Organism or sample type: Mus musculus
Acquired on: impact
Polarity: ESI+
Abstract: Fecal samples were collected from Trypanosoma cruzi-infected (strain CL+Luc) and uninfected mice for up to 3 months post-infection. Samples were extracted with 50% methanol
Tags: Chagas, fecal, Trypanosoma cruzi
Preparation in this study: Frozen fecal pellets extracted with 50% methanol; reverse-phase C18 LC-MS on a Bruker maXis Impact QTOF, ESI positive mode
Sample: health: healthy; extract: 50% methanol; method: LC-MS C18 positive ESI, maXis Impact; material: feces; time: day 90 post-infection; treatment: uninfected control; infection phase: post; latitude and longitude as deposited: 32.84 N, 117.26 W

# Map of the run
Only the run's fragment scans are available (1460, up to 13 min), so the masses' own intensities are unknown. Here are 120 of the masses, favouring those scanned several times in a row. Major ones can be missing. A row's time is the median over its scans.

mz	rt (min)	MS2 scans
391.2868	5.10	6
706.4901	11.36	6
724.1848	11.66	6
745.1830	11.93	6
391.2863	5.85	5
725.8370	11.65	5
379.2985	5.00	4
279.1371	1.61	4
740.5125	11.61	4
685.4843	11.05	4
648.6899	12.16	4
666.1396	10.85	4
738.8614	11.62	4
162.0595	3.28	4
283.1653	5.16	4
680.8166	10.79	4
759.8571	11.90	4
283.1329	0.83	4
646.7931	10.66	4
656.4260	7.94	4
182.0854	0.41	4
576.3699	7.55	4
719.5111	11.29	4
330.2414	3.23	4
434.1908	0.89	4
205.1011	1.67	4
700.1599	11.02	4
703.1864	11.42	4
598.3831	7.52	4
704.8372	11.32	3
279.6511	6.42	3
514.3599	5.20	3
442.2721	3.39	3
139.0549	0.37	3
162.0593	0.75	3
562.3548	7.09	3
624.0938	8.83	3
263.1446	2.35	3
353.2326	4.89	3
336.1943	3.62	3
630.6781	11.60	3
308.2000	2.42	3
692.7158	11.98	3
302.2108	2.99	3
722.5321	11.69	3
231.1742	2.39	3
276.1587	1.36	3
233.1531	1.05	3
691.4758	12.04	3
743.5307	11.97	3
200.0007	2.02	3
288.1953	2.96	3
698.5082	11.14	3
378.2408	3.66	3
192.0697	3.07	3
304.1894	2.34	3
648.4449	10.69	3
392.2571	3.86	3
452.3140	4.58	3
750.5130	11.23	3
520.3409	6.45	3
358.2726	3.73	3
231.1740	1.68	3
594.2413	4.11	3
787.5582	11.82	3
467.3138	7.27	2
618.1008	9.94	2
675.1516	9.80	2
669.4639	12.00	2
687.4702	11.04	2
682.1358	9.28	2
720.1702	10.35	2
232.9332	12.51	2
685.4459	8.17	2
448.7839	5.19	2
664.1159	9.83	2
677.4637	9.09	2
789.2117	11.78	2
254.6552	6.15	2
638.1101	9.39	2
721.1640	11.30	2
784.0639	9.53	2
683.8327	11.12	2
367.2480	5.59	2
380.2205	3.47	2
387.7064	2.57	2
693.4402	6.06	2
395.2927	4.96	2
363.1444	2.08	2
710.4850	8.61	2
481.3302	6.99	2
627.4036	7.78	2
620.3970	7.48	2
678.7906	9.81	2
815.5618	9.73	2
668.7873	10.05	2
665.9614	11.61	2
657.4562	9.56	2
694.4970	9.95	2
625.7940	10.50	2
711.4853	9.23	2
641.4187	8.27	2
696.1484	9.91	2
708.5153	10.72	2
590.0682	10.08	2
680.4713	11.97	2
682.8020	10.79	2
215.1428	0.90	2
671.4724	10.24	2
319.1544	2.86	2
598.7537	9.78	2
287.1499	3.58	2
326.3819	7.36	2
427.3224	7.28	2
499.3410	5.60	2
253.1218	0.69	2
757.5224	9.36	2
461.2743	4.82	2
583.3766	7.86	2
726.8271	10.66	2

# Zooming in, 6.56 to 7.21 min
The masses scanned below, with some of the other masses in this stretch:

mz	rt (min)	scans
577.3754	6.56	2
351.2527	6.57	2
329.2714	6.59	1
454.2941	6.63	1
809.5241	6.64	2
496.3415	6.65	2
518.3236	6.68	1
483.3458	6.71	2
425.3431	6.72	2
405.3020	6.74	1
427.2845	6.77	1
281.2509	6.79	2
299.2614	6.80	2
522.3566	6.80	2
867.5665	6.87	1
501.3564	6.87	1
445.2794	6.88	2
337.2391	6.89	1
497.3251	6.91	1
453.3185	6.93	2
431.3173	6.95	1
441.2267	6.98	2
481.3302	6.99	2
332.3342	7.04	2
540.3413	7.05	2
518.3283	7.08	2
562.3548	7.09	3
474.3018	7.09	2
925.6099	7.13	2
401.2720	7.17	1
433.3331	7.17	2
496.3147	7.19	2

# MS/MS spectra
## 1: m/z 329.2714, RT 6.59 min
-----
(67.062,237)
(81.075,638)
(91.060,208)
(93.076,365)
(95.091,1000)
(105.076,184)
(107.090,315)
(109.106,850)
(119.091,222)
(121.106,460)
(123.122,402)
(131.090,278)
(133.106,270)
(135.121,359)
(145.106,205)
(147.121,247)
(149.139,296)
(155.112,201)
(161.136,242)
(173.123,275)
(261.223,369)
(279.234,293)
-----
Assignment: Ion formula C19H37O4+; adduct and structure open. Some main peaks are unassigned, so the spectrum may be mixed.

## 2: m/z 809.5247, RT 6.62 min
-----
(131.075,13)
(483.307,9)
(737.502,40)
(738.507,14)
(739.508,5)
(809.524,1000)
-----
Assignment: Tentative composition C39H78NaO15+. Another ion of the same compound would help confirm this.

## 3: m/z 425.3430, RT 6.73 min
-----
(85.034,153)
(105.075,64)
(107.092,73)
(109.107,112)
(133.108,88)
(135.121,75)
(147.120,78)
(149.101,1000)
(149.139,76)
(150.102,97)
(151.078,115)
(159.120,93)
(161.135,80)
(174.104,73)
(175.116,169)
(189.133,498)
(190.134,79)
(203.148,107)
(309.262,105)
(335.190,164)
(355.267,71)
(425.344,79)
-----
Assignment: Tentative composition C29H45O2+. Some main peaks are unassigned, so the spectrum may be mixed.

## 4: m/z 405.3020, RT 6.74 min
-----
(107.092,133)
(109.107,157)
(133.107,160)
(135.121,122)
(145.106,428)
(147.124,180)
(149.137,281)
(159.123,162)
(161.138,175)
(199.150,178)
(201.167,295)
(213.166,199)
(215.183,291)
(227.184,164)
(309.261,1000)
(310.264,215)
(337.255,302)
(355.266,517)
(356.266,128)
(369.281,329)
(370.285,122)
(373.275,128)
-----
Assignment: Ion formula C25H41O4+; adduct and structure open. A better scan would help confirm this.

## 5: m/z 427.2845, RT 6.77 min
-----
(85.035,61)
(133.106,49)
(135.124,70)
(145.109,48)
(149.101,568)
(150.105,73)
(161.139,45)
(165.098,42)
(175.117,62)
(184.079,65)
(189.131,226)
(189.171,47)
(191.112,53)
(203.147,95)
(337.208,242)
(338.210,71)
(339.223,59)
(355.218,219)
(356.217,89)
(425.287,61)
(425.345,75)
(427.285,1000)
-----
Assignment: Tentative composition C25H40NaO4+. Another ion of the same compound would help confirm this. Some main peaks are unassigned, so the spectrum may be mixed.

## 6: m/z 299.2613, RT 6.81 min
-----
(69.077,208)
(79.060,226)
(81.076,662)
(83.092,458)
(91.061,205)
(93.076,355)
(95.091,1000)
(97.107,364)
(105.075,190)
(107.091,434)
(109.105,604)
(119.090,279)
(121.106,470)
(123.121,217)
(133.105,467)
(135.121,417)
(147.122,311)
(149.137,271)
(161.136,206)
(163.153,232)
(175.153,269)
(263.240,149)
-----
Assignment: Tentative composition C18H35O3+. A better scan would help confirm this. Some main peaks are unassigned, so the spectrum may be mixed.

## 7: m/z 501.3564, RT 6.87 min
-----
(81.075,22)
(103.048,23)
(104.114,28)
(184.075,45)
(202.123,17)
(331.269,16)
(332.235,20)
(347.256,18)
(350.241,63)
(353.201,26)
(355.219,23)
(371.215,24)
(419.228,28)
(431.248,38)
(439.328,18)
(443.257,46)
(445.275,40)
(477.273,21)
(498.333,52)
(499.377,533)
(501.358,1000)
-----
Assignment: Ion formula C29H50NaO5+; adduct and structure open. Another ion of the same compound would help confirm this.

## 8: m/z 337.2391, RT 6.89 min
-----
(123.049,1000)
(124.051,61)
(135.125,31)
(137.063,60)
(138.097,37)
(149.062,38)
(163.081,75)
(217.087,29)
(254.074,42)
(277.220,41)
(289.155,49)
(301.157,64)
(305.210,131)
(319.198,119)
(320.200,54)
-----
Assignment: Tentative composition C20H33O4+. Some main peaks are unassigned, so the spectrum may be mixed.

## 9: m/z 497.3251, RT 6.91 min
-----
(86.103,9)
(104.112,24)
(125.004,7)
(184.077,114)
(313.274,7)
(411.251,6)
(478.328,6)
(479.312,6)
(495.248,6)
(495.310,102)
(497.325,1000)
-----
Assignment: Tentative composition C29H46NaO5+. A better scan would help confirm this.

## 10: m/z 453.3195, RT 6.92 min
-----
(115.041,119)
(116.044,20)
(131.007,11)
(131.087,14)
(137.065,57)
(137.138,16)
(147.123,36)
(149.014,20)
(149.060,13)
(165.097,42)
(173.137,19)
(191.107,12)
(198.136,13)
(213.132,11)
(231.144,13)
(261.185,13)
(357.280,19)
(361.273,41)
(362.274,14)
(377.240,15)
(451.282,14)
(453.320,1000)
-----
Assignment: Ion formula C24H46NaO6+; adduct and structure open. A better scan would help confirm this.

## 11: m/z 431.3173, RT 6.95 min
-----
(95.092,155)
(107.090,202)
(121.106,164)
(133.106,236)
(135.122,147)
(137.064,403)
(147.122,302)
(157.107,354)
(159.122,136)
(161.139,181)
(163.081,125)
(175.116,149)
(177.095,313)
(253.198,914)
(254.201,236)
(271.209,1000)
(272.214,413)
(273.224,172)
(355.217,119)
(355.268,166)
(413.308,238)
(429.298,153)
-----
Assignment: Tentative composition C27H43O4+. A better scan would help confirm this.

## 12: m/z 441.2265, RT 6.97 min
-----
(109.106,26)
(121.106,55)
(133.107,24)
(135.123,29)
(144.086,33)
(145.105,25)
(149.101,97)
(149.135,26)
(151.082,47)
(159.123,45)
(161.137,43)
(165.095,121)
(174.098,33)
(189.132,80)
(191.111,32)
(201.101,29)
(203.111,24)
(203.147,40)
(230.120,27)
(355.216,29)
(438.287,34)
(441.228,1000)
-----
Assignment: Ion formula C24H34NaO6+; adduct and structure open. A better scan would help confirm this.

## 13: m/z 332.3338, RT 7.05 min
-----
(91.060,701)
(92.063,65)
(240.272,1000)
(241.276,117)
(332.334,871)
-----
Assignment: Likely Benzyl-dimethyl-tetradecylammonium, CCCCCCCCCCCCCC[N+](C)(C)Cc1ccccc1 or a close isomer (C23H42N, [M]+). Class: Benzene and substituted derivatives. A better scan would help confirm this.
Peak assignments:
m/z 332.334 precursor
m/z 240.272 C16H34N+

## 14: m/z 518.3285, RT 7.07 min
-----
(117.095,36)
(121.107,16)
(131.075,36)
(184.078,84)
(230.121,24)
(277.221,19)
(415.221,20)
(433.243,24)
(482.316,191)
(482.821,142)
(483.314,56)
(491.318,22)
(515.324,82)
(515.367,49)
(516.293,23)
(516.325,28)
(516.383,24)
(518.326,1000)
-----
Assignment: Tentative composition C26H49NO7P+.

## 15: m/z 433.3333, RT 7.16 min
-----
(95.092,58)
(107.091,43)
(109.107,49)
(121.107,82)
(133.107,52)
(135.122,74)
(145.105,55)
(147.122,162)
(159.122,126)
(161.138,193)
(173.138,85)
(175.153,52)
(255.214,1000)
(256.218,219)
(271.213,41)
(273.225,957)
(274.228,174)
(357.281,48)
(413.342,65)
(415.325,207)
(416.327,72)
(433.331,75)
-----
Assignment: Tentatively Barbourgenin, CC1C2C(CC3C4CCC5CC(O)CCC5(C)C4CCC32C)OC12CCC(CO)CO2 or a related isomer (C27H44O4, [M+H]+).
Peak assignments:
m/z 433.331 precursor
m/z 415.325 C27H43O3+
m/z 357.281 C24H37O2+
m/z 273.225 C19H29O+
m/z 255.214 C19H27+

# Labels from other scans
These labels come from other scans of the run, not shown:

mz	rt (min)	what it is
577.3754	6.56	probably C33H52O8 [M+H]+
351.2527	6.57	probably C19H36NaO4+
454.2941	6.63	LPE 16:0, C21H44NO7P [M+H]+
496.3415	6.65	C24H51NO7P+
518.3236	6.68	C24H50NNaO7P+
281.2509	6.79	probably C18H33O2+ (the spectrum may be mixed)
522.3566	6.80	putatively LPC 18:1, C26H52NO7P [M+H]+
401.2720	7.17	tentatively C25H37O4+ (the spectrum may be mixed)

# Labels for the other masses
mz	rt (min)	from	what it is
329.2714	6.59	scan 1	probably C19H37O4+ (the spectrum may be mixed)
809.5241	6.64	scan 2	tentatively C39H78NaO15+
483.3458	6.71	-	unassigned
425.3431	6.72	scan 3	tentatively C29H45O2+ (the spectrum may be mixed)
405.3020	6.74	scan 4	probably C25H41O4+
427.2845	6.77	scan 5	tentatively C25H40NaO4+ (the spectrum may be mixed)
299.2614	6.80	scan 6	tentatively C18H35O3+ (the spectrum may be mixed)
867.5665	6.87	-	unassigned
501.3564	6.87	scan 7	probably C29H50NaO5+
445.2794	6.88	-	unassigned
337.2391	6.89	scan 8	tentatively C20H33O4+ (the spectrum may be mixed)
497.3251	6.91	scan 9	tentatively C29H46NaO5+
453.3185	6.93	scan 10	probably C24H46NaO6+
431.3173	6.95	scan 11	tentatively C27H43O4+
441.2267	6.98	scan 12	probably C24H34NaO6+
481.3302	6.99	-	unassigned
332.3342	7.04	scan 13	likely Benzyl-dimethyl-tetradecylammonium or an isomer, C23H42N [M]+, usually a lab contaminant
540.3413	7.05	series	probably a PEG-type polymer or detergent, in a series with steps of C2H4O
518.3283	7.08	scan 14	tentatively C26H49NO7P+, in a PEG-type series, so probably a contaminant
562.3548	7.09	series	probably a PEG-type polymer or detergent, in a series with steps of C2H4O
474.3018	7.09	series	probably a PEG-type polymer or detergent, in a series with steps of C2H4O
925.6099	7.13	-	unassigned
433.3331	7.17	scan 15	tentatively Barbourgenin or an isomer, C27H44O4 [M+H]+
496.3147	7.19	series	probably a PEG-type polymer or detergent, in a series with steps of C2H4O